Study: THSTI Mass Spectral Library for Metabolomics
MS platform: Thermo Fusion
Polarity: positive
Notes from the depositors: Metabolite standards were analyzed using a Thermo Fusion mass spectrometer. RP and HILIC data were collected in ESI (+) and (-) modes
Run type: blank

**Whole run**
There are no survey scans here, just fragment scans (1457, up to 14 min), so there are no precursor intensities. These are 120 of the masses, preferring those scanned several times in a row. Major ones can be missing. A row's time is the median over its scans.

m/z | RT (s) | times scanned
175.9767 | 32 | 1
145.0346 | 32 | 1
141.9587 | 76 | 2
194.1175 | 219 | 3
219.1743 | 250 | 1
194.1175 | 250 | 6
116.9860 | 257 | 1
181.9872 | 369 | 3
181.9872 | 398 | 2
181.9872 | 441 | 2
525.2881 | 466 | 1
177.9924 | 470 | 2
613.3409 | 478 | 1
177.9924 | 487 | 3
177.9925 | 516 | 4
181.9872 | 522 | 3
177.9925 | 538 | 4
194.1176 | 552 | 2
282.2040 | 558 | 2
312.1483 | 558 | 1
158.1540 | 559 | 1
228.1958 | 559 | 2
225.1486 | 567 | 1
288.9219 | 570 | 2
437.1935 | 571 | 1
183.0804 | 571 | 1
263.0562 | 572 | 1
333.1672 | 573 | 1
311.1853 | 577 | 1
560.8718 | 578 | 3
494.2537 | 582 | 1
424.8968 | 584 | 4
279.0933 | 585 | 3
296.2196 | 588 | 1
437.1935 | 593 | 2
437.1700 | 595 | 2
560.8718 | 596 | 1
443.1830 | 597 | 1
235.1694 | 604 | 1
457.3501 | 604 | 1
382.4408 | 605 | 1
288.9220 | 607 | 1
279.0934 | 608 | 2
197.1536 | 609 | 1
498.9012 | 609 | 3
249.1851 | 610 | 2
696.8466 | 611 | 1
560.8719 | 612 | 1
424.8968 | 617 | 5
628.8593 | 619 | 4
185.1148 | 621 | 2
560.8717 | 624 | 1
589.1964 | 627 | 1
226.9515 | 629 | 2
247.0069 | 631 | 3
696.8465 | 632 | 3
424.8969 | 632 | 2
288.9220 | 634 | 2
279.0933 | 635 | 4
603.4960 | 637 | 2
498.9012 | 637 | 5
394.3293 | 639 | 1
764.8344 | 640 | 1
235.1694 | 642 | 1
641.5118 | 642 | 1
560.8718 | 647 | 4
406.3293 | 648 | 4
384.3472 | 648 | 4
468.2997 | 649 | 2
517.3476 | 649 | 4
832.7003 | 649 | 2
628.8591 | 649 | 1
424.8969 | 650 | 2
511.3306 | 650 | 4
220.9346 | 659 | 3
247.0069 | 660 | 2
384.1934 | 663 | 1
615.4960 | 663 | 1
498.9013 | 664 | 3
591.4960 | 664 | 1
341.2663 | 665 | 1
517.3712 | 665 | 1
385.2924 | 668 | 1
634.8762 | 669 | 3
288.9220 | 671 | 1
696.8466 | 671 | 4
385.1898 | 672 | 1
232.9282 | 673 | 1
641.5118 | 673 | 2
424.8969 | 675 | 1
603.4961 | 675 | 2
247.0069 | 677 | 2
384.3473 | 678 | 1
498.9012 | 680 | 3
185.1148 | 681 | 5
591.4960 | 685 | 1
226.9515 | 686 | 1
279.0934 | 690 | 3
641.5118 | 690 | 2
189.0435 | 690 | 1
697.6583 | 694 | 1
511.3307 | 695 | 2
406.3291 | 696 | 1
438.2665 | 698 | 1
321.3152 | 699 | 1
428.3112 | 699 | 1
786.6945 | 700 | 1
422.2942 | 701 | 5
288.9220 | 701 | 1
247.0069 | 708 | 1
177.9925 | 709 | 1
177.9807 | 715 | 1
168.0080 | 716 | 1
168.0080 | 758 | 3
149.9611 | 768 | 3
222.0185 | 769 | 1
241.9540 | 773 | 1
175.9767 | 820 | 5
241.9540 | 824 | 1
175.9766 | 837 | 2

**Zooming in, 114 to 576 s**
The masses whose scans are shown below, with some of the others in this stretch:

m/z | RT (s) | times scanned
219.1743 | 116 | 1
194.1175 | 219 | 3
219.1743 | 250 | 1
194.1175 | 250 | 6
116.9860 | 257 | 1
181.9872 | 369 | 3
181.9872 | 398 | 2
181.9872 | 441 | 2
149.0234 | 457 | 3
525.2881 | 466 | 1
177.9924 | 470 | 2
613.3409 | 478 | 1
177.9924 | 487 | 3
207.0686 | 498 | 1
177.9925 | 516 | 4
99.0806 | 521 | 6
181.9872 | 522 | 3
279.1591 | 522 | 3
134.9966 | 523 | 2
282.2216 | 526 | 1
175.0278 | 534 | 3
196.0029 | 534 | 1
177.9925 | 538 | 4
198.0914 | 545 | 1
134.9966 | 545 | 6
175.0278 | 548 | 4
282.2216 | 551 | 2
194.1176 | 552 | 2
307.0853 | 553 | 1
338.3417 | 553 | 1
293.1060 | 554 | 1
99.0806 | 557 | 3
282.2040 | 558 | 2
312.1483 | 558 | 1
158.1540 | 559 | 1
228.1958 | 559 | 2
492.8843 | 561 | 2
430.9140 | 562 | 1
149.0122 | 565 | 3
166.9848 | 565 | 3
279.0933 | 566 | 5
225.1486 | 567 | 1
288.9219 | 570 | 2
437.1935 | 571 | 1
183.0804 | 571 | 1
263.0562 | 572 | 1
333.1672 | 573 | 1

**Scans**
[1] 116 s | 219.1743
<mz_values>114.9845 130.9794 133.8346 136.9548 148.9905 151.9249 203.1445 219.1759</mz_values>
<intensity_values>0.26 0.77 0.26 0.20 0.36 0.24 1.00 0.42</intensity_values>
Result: Ion formula C15H23O+; adduct and structure open. This scan alone may not settle the call. Much of the strong signal is not assigned to this ion.

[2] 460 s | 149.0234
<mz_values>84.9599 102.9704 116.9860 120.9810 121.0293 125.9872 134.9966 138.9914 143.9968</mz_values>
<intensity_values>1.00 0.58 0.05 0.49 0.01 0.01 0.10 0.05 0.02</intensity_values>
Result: Tentative composition C8H5O3+. May be an in-source fragment. Much of the strong signal is not assigned to this ion.

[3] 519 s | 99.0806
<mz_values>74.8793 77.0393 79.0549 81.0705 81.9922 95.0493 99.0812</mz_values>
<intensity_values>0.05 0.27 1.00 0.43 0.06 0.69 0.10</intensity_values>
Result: Likely formula C6H10O ([M+H]+, ion C6H11O+).

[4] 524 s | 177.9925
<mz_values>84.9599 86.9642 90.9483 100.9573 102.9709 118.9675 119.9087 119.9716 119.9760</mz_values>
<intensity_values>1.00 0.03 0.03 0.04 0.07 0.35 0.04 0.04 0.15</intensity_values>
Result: Reads as inorganic or metal-containing ion. Estimated probability 0.80.

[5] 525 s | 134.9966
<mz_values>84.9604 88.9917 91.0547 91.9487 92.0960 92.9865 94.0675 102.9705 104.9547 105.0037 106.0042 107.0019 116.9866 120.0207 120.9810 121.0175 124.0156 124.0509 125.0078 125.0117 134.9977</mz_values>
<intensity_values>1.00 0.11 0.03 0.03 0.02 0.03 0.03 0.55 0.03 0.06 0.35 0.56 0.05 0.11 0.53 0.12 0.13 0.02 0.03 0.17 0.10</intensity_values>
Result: Likely calcium adduct ion: CaC2H7O4+. Estimated probability 0.91.

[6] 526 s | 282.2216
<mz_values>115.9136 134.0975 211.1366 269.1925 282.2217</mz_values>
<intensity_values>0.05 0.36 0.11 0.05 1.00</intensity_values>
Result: Likely formula C20H27N ([M+H]+, ion C20H28N+). This scan alone may not settle the call. Estimated probability 0.82.
Peak formulas, by exact mass: 134.0975 C9H12N+ | 211.1366 C15H17N+• | 282.2217 precursor

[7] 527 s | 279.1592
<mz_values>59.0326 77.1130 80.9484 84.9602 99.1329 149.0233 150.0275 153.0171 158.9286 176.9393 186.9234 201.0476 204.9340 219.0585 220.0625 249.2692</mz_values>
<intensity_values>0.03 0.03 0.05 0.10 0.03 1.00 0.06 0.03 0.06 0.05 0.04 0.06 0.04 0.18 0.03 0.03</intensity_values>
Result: Likely formula C16H22O4 ([M+H]+, ion C16H23O4+). Estimated probability 0.98.
Peak formulas, by exact mass: 149.0233 C8H5O3+

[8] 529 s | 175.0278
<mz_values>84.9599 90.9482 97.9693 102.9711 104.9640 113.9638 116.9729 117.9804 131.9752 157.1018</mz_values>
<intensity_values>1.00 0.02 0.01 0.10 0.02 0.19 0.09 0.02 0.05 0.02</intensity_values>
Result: Reads as inorganic or metal-containing ion. Estimated probability 0.80.

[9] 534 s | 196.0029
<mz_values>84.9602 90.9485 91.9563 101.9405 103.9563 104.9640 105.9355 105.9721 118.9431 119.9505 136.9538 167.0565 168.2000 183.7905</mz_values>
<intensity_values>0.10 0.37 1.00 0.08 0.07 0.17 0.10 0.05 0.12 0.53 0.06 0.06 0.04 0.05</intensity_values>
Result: Reads as inorganic or metal-containing ion. Estimated probability 0.80.

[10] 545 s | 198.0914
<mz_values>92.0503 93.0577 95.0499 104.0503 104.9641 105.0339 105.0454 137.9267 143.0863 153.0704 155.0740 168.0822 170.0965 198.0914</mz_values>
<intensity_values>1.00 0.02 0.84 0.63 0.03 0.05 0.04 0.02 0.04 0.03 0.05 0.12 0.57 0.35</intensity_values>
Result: Tentatively N,N-diphenylformamide, O=CN(c1ccccc1)c1ccccc1 (C13H11NO, [M+H]+). Estimated probability 0.69.
Peak formulas, by exact mass: 92.0503 C6H6N+ | 95.0499 C6H7O+ | 104.0503 C7H6N+ (loss of C6H6O) | 105.0339 C7H5O+ (loss of C6H7N) | 170.0965 C12H12N+ (loss of CO) | 198.0914 precursor
Candidates for C13H11NO [M+H]+, with the chance of each: 0.69 N,N-diphenylformamide, O=CN(c1ccccc1)c1ccccc1 | 0.31 not listed

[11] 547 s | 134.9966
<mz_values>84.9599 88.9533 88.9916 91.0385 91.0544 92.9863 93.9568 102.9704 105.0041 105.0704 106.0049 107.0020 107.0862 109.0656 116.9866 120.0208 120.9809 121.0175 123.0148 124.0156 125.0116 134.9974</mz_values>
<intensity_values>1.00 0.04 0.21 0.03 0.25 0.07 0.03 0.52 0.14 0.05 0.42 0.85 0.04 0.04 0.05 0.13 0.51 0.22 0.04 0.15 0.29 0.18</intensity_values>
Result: Likely calcium adduct ion: CaC2H7O4+. Estimated probability 0.91.

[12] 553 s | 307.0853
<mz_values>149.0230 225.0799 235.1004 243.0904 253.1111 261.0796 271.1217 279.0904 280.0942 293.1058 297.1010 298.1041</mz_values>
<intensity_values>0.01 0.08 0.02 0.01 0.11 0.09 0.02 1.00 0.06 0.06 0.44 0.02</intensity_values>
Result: Reads as metal adduct ion. Estimated probability 0.66.

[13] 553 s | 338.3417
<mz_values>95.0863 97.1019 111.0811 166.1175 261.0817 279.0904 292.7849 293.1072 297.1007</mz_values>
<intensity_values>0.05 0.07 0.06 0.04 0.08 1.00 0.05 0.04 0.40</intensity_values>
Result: Tentative composition C22H44NO+. The call may need more than this one scan. Much of the strong signal is not assigned to this ion.

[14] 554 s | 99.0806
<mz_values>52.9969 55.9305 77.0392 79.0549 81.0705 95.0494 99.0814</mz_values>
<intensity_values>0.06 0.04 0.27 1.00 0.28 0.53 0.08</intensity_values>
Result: Likely formula C6H10O ([M+H]+, ion C6H11O+).

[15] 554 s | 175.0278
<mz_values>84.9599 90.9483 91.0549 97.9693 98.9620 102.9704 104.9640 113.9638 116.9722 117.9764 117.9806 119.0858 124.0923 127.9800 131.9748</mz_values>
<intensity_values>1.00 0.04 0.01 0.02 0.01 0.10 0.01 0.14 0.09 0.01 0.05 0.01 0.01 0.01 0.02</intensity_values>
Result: Reads as inorganic or metal-containing ion. Estimated probability 0.80.

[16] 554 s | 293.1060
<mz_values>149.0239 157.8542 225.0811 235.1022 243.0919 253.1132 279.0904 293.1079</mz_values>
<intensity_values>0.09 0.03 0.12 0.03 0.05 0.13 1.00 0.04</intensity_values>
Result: Reads as metal adduct ion. Estimated probability 0.59.

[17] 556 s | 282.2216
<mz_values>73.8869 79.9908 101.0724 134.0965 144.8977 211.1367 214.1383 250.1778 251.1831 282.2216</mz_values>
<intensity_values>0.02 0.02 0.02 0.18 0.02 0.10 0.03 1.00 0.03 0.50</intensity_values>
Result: Ion formula C20H28N+; adduct and structure open. This scan alone may not settle the call. Much of the strong signal is not assigned to this ion.

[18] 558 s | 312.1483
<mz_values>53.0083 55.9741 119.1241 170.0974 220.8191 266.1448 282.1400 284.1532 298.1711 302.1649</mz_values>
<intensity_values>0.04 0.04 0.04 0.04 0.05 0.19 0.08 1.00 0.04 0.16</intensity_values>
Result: Likely calcium adduct ion: CaC14H26NO4+. Estimated probability 0.62.

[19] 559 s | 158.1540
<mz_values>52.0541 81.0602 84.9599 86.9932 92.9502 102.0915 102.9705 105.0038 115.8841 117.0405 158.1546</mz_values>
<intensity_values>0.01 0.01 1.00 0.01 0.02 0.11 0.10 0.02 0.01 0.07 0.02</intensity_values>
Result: Precursor loses C4H8 to 102.0915. Formula: undetermined. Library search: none.

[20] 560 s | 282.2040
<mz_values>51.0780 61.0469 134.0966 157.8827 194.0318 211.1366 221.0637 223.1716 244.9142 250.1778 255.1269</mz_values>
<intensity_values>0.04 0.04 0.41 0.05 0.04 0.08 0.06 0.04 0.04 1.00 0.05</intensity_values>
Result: Precursor loses CH4O to 250.1778. Formula: undetermined. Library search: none.

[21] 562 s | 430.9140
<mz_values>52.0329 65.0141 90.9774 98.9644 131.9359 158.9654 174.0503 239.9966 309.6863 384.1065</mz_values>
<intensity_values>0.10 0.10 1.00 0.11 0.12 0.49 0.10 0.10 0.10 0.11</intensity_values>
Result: Reads as salt cluster ion. Estimated probability 0.65.

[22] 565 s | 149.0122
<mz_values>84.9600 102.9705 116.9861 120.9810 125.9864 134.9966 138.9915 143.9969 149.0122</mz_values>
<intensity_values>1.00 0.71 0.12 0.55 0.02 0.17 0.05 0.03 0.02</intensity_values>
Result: Reads as inorganic or metal-containing ion. Estimated probability 0.80.

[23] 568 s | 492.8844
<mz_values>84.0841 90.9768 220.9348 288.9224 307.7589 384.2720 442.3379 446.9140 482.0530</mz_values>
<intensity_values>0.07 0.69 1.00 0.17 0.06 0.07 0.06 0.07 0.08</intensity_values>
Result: Reads as inorganic or metal-containing ion. Estimated probability 0.80.

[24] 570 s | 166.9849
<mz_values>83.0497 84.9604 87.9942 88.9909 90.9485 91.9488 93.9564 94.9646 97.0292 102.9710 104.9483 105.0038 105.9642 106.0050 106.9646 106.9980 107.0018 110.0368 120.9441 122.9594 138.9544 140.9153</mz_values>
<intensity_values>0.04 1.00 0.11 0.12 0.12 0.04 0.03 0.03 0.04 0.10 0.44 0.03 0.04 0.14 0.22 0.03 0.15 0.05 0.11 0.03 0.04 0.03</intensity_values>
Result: Reads as inorganic or metal-containing ion. Estimated probability 0.80.

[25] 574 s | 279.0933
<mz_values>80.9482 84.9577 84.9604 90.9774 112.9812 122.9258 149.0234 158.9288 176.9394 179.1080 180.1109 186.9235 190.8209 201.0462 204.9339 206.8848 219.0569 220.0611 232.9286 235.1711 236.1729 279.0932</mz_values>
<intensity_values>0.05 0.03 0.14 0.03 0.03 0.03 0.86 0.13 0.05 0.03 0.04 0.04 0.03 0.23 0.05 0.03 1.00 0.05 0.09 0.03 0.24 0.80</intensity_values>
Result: Ion formula C18H16OP+; adduct and structure open. Much of the strong signal is not assigned to this ion.

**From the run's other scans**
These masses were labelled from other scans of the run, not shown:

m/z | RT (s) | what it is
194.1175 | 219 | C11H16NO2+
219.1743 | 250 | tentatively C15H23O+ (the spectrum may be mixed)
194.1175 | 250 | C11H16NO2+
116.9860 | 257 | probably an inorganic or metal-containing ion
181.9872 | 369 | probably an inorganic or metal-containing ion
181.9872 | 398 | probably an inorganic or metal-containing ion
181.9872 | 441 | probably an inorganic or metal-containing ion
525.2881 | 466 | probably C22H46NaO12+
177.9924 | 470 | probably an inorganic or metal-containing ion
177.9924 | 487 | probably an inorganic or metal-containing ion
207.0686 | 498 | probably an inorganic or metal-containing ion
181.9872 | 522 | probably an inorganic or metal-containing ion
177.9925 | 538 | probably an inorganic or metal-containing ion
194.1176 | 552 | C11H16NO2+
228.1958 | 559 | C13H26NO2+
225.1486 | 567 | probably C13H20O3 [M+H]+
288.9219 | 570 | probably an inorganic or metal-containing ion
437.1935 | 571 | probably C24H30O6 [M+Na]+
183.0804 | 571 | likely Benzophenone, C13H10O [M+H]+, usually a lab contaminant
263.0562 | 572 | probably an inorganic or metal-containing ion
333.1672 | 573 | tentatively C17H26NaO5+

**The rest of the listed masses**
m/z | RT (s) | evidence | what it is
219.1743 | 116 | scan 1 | probably C15H23O+ (the spectrum may be mixed)
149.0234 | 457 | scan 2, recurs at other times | tentatively C8H5O3+ (the spectrum may be mixed) (perhaps background, or a peak's tail)
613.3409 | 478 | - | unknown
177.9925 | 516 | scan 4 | probably an inorganic or metal-containing ion
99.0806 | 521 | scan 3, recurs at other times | probably C6H10O [M+H]+ (perhaps background, or a peak's tail)
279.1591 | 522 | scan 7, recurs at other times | probably C16H22O4 [M+H]+ (perhaps background, or a peak's tail)
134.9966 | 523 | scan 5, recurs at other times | probably a calcium adduct ion (perhaps background, or a peak's tail)
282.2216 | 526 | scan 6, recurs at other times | probably C20H27N [M+H]+ (perhaps background, or a peak's tail)
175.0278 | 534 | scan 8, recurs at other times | probably an inorganic or metal-containing ion (perhaps background, or a peak's tail)
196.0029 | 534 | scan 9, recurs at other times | probably an inorganic or metal-containing ion (perhaps background, or a peak's tail)
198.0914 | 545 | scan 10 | tentatively N,N-diphenylformamide, C13H11NO [M+H]+
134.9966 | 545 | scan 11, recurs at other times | probably a calcium adduct ion (perhaps background, or a peak's tail)
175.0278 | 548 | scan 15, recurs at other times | probably an inorganic or metal-containing ion (perhaps background, or a peak's tail)
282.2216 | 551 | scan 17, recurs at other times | probably C20H28N+ (the spectrum may be mixed) (perhaps background, or a peak's tail)
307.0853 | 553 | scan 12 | probably a metal adduct ion
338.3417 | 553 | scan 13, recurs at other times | tentatively C22H44NO+ (the spectrum may be mixed) (perhaps background, or a peak's tail)
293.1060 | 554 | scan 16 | probably a metal adduct ion
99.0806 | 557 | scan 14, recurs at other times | probably C6H10O [M+H]+ (perhaps background, or a peak's tail)
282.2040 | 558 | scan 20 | unknown
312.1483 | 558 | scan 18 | probably a calcium adduct ion
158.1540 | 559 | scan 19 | unknown
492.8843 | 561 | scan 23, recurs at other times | probably an inorganic or metal-containing ion (perhaps background, or a peak's tail)
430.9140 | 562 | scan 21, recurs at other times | probably a salt cluster ion (perhaps background, or a peak's tail)
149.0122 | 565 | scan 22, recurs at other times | probably an inorganic or metal-containing ion (perhaps background, or a peak's tail)
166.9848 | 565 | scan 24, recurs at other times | probably an inorganic or metal-containing ion (perhaps background, or a peak's tail)
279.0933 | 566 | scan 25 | probably C18H16OP+ (the spectrum may be mixed)